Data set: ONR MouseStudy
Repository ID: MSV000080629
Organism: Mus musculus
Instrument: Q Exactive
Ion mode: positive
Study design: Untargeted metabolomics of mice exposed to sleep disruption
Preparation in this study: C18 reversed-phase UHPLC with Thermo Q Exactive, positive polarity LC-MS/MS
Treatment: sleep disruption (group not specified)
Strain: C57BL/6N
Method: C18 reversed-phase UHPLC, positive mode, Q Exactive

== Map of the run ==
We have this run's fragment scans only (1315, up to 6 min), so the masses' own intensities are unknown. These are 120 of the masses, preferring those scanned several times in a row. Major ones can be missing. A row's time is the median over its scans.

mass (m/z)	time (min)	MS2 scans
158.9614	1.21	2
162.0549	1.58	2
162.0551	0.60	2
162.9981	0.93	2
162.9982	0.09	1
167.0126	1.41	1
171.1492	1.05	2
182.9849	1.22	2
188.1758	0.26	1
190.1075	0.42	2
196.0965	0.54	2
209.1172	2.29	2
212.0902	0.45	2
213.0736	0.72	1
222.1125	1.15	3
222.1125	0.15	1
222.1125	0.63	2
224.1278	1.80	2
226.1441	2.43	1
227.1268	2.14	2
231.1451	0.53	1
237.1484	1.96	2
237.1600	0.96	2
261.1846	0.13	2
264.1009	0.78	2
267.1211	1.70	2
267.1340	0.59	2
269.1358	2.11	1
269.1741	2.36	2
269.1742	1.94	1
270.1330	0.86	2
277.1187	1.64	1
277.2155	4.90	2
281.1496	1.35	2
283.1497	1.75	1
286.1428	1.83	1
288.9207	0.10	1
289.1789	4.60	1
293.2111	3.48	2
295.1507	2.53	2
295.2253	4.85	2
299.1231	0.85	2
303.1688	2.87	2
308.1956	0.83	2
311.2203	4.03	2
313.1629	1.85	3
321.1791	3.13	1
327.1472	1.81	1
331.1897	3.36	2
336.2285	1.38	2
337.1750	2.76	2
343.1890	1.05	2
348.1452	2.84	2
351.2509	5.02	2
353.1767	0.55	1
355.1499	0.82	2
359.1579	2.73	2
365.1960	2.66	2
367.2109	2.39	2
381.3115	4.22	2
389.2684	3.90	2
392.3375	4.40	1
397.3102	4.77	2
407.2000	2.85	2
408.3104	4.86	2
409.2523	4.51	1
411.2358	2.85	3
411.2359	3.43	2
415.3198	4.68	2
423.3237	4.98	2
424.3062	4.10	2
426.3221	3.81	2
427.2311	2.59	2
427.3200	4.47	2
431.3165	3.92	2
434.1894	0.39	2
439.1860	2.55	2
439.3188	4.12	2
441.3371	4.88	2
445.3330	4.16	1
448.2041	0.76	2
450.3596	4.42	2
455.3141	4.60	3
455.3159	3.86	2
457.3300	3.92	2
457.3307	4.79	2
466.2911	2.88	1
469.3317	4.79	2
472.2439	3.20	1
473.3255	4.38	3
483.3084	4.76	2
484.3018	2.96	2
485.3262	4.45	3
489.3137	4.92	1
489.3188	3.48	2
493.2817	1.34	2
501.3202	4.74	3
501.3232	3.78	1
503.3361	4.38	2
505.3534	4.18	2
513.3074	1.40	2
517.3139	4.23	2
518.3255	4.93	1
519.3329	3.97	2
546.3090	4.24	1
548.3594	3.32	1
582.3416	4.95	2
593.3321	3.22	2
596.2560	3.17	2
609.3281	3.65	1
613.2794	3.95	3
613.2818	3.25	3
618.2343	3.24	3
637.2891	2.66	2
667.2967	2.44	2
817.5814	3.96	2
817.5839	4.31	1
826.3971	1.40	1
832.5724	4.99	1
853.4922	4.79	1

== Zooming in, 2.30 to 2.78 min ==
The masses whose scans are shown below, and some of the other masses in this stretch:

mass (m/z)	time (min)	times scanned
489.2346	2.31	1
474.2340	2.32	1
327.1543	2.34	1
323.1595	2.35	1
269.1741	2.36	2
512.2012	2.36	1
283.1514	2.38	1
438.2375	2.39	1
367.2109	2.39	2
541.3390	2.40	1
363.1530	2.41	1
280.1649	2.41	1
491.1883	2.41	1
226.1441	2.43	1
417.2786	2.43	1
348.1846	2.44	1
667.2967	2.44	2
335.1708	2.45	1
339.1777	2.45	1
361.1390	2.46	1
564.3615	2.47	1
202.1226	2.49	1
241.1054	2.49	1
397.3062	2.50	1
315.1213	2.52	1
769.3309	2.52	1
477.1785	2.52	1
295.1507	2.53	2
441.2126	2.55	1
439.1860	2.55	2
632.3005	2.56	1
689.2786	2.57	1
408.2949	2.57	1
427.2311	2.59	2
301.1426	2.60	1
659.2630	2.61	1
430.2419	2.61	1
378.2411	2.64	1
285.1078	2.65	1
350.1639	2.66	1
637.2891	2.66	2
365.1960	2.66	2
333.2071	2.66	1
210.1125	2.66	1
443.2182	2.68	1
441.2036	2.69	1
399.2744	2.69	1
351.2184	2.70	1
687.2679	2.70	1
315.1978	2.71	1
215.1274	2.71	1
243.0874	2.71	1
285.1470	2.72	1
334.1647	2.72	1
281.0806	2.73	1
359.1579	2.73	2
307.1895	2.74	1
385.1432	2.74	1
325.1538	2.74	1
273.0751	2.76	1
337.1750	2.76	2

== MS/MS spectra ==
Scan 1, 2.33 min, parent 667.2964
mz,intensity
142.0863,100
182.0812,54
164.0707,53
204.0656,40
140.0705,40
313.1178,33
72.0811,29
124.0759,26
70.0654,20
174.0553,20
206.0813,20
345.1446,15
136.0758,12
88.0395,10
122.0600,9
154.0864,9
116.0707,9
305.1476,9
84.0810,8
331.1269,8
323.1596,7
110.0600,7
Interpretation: Tentative composition C34H43N4O10+. A better scan would help confirm this. Estimated probability 0.72.
Assigned peaks:
  70.0654 C4H8N+
  72.0811 C4H10N+
  84.0810 C5H10N+
  88.0395 C3H6NO2+
  110.0600 C6H8NO+
  116.0707 C5H10NO2+
  122.0600 C7H8NO+
  124.0759 C7H10NO+
  136.0758 C8H10NO+
  140.0705 C7H10NO2+
  142.0863 C7H12NO2+
  154.0864 C8H12NO2+
  164.0707 C9H10NO2+
  174.0553 C10H8NO2+
  182.0812 C9H12NO3+
  204.0656 C11H10NO3+
  206.0813 C11H12NO3+
  313.1178 C17H17N2O4+
  323.1596 C16H23N2O5+
  345.1446 C18H21N2O5+

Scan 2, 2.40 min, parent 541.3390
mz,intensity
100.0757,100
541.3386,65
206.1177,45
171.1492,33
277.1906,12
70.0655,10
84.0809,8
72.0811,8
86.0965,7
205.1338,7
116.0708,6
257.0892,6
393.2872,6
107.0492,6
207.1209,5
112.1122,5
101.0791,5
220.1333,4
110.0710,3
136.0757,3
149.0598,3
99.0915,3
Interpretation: C30H45N4O5+; most likely C30H44N4O5 as [M+H]+. No structure assigned. Estimated probability 0.83. Likely class: Phenols.
Assigned peaks:
  70.0655 C4H8N+
  72.0811 C4H10N+
  84.0809 C5H10N+
  86.0965 C5H12N+
  100.0757 C5H10NO+
  107.0492 C7H7O+
  112.1122 C7H14N+
  116.0708 C5H10NO2+
  171.1492 C9H19N2O+
  205.1338 C12H17N2O+
  206.1177 C12H16NO2+
  220.1333 C13H18NO2+
  257.0892 C9H13N4O5+
  277.1906 C16H25N2O2+
  393.2872 C21H37N4O3+
  541.3386 precursor
Ranked candidates for C30H44N4O5 [M+H]+:
  0.20 CC(=O)NCCCNCCCCN(CCCNC(=O)CCc1ccc(O)cc1)C(=O)CCc1ccc(O)cc1 (in silico)
  0.80 none of these

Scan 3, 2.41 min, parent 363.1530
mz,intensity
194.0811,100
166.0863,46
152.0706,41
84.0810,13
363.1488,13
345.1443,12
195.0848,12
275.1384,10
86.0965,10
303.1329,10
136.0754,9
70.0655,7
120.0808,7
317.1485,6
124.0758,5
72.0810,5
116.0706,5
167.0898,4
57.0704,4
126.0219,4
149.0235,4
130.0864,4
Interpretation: Tentative composition C18H23N2O6+. Estimated probability 0.50.
Assigned peaks:
  70.0655 C4H8N+
  72.0810 C4H10N+
  84.0810 C5H10N+
  86.0965 C5H12N+
  116.0706 C5H10NO2+
  120.0808 C8H10N+
  124.0758 C7H10NO+
  136.0754 C8H10NO+
  152.0706 C8H10NO2+
  166.0863 C9H12NO2+
  194.0811 C10H12NO3+
  275.1384 C15H19N2O3+
  303.1329 C16H19N2O4+
  317.1485 C17H21N2O4+
  345.1443 C18H21N2O5+

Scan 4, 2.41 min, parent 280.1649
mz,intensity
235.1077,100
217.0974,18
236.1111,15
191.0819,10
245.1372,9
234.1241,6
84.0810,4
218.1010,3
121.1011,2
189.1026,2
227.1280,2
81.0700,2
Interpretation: Tentative composition C14H22N3O3+. Estimated probability 0.66.
Assigned peaks:
  191.0819 C10H11N2O2+
  217.0974 C12H13N2O2+
  234.1241 C12H16N3O2+
  235.1077 C12H15N2O3+

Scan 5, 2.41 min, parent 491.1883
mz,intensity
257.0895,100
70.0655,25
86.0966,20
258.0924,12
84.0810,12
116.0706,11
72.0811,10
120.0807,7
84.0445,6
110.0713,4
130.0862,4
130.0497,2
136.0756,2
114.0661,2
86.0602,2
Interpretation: Tentative composition C24H28N4NaO6+. Estimated probability 0.66.
Assigned peaks:
  70.0655 C4H8N+
  72.0811 C4H10N+
  84.0445 C4H6NO+
  84.0810 C5H10N+
  86.0966 C5H12N+
  110.0713 C5H8N3+
  116.0706 C5H10NO2+
  120.0807 C8H10N+

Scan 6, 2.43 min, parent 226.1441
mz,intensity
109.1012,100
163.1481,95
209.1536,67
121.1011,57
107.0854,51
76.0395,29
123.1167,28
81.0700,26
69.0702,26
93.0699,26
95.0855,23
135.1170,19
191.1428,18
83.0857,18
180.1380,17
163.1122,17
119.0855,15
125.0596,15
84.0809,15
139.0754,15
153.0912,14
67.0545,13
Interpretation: Tentative composition C12H20NO3+. Estimated probability 0.80.
Assigned peaks:
  67.0545 C5H7+
  69.0702 C5H9+
  76.0395 C2H6NO2+
  81.0700 C6H9+
  83.0857 C6H11+
  84.0809 C5H10N+
  93.0699 C7H9+
  95.0855 C7H11+
  107.0854 C8H11+
  109.1012 C8H13+
  119.0855 C9H11+
  123.1167 C9H15+
  125.0596 C7H9O2+
  135.1170 C10H15+
  139.0754 C8H11O2+
  153.0912 C9H13O2+
  163.1122 C11H15O+
  180.1380 C11H18NO+

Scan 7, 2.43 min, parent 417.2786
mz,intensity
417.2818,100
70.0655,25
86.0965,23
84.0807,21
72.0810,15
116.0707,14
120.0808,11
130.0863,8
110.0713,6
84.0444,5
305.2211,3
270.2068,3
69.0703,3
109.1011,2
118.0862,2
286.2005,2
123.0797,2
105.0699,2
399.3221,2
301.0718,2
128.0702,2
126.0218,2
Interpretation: Low-mass fragments fit 120.0808 C8H10N+, 118.0862 C5H12NO2+, 116.0707 C5H10NO2+, 109.1011 C8H13+, 105.0699 C8H9+, 86.0965 C5H12N+, 84.0807 C5H10N+, 84.0444 C4H6NO+, 72.0810 C4H10N+, 70.0655 C4H8N+, 69.0703 C5H9+. Often a marker: 120.0808 (phenylalanine immonium), 86.0965 (leucine or isoleucine immonium), 84.0807 (lysine or pipecolate immonium); isomers are possible. Candidate ion formulas, none certain: C21H41N2O4S+, score 0.19.

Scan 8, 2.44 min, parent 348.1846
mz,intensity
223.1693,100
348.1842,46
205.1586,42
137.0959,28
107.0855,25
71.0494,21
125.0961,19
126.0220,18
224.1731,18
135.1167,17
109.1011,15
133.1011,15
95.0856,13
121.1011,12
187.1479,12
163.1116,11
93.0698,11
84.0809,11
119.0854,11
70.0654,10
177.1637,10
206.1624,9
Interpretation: C16H30NO5S+; most likely C16H29NO5S as [M+H]+. No structure assigned. Estimated probability 0.76.
Assigned peaks:
  70.0654 C4H8N+
  71.0494 C4H7O+
  84.0809 C5H10N+
  93.0698 C7H9+
  95.0856 C7H11+
  107.0855 C8H11+
  109.1011 C8H13+
  119.0854 C9H11+
  125.0961 C8H13O+
  126.0220 C2H8NO3S+
  135.1167 C10H15+
  137.0959 C9H13O+
  163.1116 C11H15O+
  177.1637 C13H21+
  187.1479 C14H19+
  205.1586 C14H21O+
  223.1693 C14H23O2+
  348.1842 precursor

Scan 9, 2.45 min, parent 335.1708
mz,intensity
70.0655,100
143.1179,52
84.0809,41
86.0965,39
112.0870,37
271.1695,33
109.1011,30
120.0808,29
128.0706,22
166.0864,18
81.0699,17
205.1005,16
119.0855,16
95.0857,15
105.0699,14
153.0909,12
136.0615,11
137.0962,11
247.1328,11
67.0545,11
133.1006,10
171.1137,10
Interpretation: Low-mass fragments fit 120.0808 C8H10N+, 119.0855 C9H11+, 109.1011 C8H13+, 105.0699 C8H9+, 95.0857 C7H11+, 86.0965 C5H12N+, 84.0809 C5H10N+, 81.0699 C6H9+, 70.0655 C4H8N+, 67.0545 C5H7+. Often a marker: 120.0808 (phenylalanine immonium), 86.0965 (leucine or isoleucine immonium), 84.0809 (lysine or pipecolate immonium); isomers are possible. Candidate ion formulas, none certain: C16H23N4O4+, score 0.25.

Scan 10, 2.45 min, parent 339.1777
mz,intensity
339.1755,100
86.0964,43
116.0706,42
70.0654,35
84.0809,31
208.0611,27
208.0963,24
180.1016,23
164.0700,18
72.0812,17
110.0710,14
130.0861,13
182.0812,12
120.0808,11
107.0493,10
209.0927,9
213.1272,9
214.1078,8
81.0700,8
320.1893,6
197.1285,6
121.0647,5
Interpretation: Low-mass fragments fit 120.0808 C8H10N+, 116.0706 C5H10NO2+, 110.0710 C5H8N3+, 86.0964 C5H12N+, 84.0809 C5H10N+, 81.0700 C6H9+, 72.0812 C4H10N+, 70.0654 C4H8N+. Often a marker: 120.0808 (phenylalanine immonium), 110.0710 (histidine immonium), 86.0964 (leucine or isoleucine immonium); isomers are possible.

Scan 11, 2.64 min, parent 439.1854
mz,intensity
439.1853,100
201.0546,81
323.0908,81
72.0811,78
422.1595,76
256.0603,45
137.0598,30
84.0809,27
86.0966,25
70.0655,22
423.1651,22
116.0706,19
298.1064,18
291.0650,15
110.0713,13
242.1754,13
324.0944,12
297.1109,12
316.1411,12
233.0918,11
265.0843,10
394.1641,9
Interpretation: C24H27N2O6+; most likely C24H26N2O6 as [M+H]+. No structure assigned. Estimated probability 0.83.
Assigned peaks:
  70.0655 C4H8N+
  72.0811 C4H10N+
  84.0809 C5H10N+
  86.0966 C5H12N+
  116.0706 C5H10NO2+
  137.0598 C8H9O2+
  201.0546 C12H9O3+
  233.0918 C12H13N2O3+
  256.0603 C14H10NO4+
  265.0843 C17H13O3+
  291.0650 C18H11O4+
  297.1109 C18H17O4+
  298.1064 C17H16NO4+
  316.1411 C17H20N2O4+•
  323.0908 C19H15O5+
  394.1641 C23H24NO5+
  422.1595 C24H24NO6+
  439.1853 precursor

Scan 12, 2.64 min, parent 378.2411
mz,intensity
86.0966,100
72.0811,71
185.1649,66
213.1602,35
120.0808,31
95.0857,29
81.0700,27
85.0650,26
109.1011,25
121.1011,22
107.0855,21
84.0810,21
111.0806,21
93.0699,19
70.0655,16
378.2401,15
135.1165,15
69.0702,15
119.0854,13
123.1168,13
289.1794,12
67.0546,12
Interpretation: [M+H]+ of C20H31N3O4; a weak lead is Val-Ile-Phe, CCC(C)C(NC(=O)C(N)C(C)C)C(=O)NC(Cc1ccccc1)C(=O)O or something close to it. Estimated probability 0.52. Likely class: Polypeptides.
Assigned peaks:
  67.0546 C5H7+
  69.0702 C5H9+
  70.0655 C4H8N+
  72.0811 C4H10N+
  81.0700 C6H9+
  84.0810 C5H10N+
  85.0650 C5H9O+
  86.0966 C5H12N+
  93.0699 C7H9+
  95.0857 C7H11+
  107.0855 C8H11+
  109.1011 C8H13+
  111.0806 C7H11O+
  119.0854 C9H11+
  120.0808 C8H10N+
  123.1168 C9H15+
  135.1165 C10H15+
  185.1649 C10H21N2O+
  213.1602 C11H21N2O2+
  289.1794 C18H25O3+
  378.2401 precursor

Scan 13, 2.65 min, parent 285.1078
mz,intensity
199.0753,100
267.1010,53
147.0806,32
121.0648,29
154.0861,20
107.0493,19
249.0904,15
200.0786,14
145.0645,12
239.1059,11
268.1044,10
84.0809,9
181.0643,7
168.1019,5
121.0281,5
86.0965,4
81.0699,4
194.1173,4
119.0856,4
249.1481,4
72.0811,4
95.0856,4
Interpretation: Tentative composition C15H18NaO4+. This ion alone may not settle the call. Estimated probability 0.75.
Assigned peaks:
  81.0699 C6H9+
  107.0493 C7H7O+
  119.0856 C9H11+
  121.0281 C7H5O2+
  121.0648 C8H9O+
  145.0645 C10H9O+
  147.0806 C10H11O+
  181.0643 C13H9O+
  199.0753 C13H11O2+

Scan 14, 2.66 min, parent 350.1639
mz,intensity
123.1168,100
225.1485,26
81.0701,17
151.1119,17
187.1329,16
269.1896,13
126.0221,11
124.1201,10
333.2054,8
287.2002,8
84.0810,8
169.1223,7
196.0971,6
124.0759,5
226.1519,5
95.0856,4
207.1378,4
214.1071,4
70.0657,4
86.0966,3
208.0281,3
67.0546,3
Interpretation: Low-mass fragments fit 123.1168 C9H15+, 84.0810 C5H10N+, 81.0701 C6H9+.

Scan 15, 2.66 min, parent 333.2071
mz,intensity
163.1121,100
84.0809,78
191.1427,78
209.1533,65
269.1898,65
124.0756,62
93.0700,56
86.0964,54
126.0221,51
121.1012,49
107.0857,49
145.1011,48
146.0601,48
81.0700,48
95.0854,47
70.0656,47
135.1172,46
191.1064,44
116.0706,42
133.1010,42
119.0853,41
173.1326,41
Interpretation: Low-mass fragments fit 173.1326 C13H17+, 163.1121 C11H15O+, 145.1011 C11H13+, 135.1172 C10H15+, 119.0853 C9H11+, 116.0706 C5H10NO2+, 107.0857 C8H11+, 95.0854 C7H11+, 93.0700 C7H9+, 86.0964 C5H12N+, 84.0809 C5H10N+, 81.0700 C6H9+, 70.0656 C4H8N+. Often a marker: 86.0964 (leucine or isoleucine immonium), 84.0809 (lysine or pipecolate immonium), 70.0656 (proline immonium); isomers are possible.

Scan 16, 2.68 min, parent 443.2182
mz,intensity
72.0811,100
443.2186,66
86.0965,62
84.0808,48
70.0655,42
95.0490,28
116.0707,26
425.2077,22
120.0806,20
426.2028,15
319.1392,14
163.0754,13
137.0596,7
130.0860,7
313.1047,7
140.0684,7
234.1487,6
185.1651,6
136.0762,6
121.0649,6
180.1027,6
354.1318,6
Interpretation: Tentative composition C24H31N2O6+. Estimated probability 0.66.
Assigned peaks:
  70.0655 C4H8N+
  72.0811 C4H10N+
  84.0808 C5H10N+
  86.0965 C5H12N+
  95.0490 C6H7O+
  116.0707 C5H10NO2+
  120.0806 C8H10N+
  121.0649 C8H9O+
  130.0860 C6H12NO2+
  136.0762 C8H10NO+
  137.0596 C8H9O2+
  163.0754 C10H11O2+
  180.1027 C10H14NO2+
  185.1651 C10H21N2O+
  234.1487 C14H20NO2+
  354.1318 C20H20NO5+
  425.2077 C24H29N2O5+
  443.2186 precursor

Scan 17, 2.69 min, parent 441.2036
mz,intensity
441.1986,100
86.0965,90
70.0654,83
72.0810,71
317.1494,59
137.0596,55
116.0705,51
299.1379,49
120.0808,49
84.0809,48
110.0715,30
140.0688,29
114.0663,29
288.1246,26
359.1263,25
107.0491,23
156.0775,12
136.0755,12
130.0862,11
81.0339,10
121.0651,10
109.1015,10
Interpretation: Low-mass fragments fit 121.0651 C8H9O+, 120.0808 C8H10N+, 116.0705 C5H10NO2+, 109.1015 C8H13+, 86.0965 C5H12N+, 84.0809 C5H10N+, 81.0339 C5H5O+, 72.0810 C4H10N+, 70.0654 C4H8N+. Often a marker: 120.0808 (phenylalanine immonium), 86.0965 (leucine or isoleucine immonium), 84.0809 (lysine or pipecolate immonium); isomers are possible.

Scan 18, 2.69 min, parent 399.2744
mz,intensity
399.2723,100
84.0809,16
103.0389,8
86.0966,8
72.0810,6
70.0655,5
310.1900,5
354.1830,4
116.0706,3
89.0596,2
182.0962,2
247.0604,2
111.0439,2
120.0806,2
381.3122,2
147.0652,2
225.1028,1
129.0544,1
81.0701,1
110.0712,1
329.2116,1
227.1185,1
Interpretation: Low-mass fragments fit 120.0806 C8H10N+, 116.0706 C5H10NO2+, 103.0389 C4H7O3+, 89.0596 C4H9O2+, 86.0966 C5H12N+, 84.0809 C5H10N+, 81.0701 C6H9+, 72.0810 C4H10N+, 70.0655 C4H8N+. Often a marker: 89.0596 (polyethylene glycol unit), 86.0966 (leucine or isoleucine immonium), 84.0809 (lysine or pipecolate immonium); isomers are possible.

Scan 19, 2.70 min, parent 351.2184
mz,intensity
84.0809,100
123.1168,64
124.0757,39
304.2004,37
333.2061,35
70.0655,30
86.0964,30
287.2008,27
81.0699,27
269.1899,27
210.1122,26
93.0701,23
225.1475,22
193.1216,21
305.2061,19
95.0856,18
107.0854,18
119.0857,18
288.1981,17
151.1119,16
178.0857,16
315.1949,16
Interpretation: Low-mass fragments fit 123.1168 C9H15+, 119.0857 C9H11+, 107.0854 C8H11+, 95.0856 C7H11+, 93.0701 C7H9+, 86.0964 C5H12N+, 84.0809 C5H10N+, 81.0699 C6H9+, 70.0655 C4H8N+. Often a marker: 86.0964 (leucine or isoleucine immonium), 84.0809 (lysine or pipecolate immonium), 70.0655 (proline immonium); isomers are possible. Candidate ion formulas, none certain: C21H27N4O+, score 0.18.

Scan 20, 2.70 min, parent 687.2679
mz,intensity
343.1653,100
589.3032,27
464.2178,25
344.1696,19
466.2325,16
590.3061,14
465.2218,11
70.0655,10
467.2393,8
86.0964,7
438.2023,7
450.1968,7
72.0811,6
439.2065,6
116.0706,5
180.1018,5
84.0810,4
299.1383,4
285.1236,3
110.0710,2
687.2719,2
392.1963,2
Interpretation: Tentative composition C34H40N4NaO10+. This ion alone may not settle the call. Estimated probability 0.55.
Assigned peaks:
  70.0655 C4H8N+
  72.0811 C4H10N+
  84.0810 C5H10N+
  86.0964 C5H12N+
  116.0706 C5H10NO2+
  180.1018 C10H14NO2+
  450.1968 C32H24N3+
  687.2719 precursor

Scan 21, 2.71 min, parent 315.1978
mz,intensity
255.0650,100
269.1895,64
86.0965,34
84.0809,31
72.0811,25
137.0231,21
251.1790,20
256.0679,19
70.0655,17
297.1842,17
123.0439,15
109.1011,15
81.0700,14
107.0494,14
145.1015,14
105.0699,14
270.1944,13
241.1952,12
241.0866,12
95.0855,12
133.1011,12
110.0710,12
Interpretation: Low-mass fragments fit 145.1015 C11H13+, 110.0710 C5H8N3+, 109.1011 C8H13+, 107.0494 C7H7O+, 105.0699 C8H9+, 95.0855 C7H11+, 86.0965 C5H12N+, 84.0809 C5H10N+, 81.0700 C6H9+, 72.0811 C4H10N+, 70.0655 C4H8N+. Often a marker: 86.0965 (leucine or isoleucine immonium), 84.0809 (lysine or pipecolate immonium), 70.0655 (proline immonium); isomers are possible.

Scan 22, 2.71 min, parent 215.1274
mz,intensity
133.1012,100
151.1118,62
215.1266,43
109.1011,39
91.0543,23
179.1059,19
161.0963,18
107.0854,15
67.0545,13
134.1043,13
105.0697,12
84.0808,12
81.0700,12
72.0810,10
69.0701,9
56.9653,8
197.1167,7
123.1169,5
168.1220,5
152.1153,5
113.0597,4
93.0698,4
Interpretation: Mass differences fit 2 H2O to 179.1059, 3 H2O to 161.0963, CH2O2 + H2O to 151.1118. Low-mass fragments fit 123.1169 C9H15+, 109.1011 C8H13+, 107.0854 C8H11+, 84.0808 C5H10N+, 81.0700 C6H9+, 72.0810 C4H10N+, 69.0701 C5H9+, 67.0545 C5H7+.

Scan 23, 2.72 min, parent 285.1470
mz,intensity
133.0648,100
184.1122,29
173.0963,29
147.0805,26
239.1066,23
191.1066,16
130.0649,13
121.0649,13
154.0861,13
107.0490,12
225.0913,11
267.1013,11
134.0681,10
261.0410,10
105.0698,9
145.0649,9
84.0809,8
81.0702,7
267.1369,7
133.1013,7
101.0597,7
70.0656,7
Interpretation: C18H21O3+; most likely C18H20O3 as [M+H]+. No structure assigned. Estimated probability 0.81.
Assigned peaks:
  81.0702 C6H9+
  101.0597 C5H9O2+
  105.0698 C8H9+
  107.0490 C7H7O+
  121.0649 C8H9O+
  133.0648 C9H9O+
  145.0649 C10H9O+
  147.0805 C10H11O+
  173.0963 C12H13O+
  191.1066 C12H15O2+
  225.0913 C15H13O2+
  239.1066 C16H15O2+
  267.1369 C18H19O2+
Ranked candidates:
  0.07 CC1c2cc(CCCO)ccc2OC1c1ccc(O)cc1 as [M+H]+
  0.05 Enterodiol, OCC(Cc1cccc(O)c1)C(CO)Cc1cccc(O)c1 as [M+H-H2O]+
  0.88 none of these

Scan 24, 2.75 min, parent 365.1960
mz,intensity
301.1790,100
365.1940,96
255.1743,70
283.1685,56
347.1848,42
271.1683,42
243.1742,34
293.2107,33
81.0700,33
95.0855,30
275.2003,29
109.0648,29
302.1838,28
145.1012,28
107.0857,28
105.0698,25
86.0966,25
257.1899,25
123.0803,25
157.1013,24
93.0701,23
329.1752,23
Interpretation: Mass differences fit H2O to 347.1848, 2 H2O to 329.1752, CH2O2 + H2O to 301.1790. Low-mass fragments fit 157.1013 C12H13+, 145.1012 C11H13+, 107.0857 C8H11+, 105.0698 C8H9+, 95.0855 C7H11+, 93.0701 C7H9+, 86.0966 C5H12N+, 81.0700 C6H9+. Often a marker: 86.0966 (leucine or isoleucine immonium); isomers are possible. Candidate ion formulas, none certain: C21H25N4O2+, score 0.17.

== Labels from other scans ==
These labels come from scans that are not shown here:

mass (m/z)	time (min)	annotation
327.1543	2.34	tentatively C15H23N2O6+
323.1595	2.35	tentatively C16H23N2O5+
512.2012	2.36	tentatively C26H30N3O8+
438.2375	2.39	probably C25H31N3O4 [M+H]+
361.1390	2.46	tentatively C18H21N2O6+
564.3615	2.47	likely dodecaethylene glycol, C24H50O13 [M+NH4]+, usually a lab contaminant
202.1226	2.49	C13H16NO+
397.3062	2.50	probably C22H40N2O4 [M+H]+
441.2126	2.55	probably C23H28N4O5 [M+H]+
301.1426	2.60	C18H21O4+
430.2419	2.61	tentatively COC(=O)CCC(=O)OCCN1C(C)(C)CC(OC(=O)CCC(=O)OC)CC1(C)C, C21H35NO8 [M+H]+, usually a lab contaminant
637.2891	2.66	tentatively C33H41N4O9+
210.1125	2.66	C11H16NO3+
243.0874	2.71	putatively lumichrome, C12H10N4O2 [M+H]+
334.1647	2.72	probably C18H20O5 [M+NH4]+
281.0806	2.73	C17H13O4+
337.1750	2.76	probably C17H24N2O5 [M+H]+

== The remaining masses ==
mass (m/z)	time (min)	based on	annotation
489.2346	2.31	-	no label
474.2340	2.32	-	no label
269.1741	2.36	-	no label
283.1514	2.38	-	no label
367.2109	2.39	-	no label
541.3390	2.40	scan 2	probably C30H44N4O5 [M+H]+
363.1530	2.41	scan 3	tentatively C18H23N2O6+
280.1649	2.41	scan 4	tentatively C14H22N3O3+
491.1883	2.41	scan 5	tentatively C24H28N4NaO6+
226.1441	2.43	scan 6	tentatively C12H20NO3+
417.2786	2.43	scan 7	no label
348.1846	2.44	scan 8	probably C16H29NO5S [M+H]+
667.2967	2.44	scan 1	tentatively C34H43N4O10+
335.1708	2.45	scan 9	no label
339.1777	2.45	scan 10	no label
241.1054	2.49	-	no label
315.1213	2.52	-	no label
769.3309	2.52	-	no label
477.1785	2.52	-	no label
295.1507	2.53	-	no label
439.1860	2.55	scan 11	probably C24H26N2O6 [M+H]+
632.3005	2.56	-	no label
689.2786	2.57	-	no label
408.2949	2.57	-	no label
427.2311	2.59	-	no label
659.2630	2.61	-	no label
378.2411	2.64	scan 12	tentatively Val-Ile-Phe or an isomer, C20H31N3O4 [M+H]+
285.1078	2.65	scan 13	tentatively C15H18NaO4+
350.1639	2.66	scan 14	no label
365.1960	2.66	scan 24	no label
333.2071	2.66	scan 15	no label
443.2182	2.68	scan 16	tentatively C24H31N2O6+
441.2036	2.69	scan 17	no label
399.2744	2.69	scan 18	no label
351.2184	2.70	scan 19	no label
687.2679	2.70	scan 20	tentatively C34H40N4NaO10+
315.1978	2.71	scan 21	no label
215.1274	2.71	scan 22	no label
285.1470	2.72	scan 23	probably C18H20O3 [M+H]+
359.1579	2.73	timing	probably [M+Na]+ of the molecule that gives 337.1750 (C17H24N2O5)
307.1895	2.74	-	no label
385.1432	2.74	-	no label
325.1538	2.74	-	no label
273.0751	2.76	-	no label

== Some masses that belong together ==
- At 2.76 min, 2 masses probably come from one molecule, C17H24N2O5: 337.1750 [M+H]+ and 359.1579 [M+Na]+.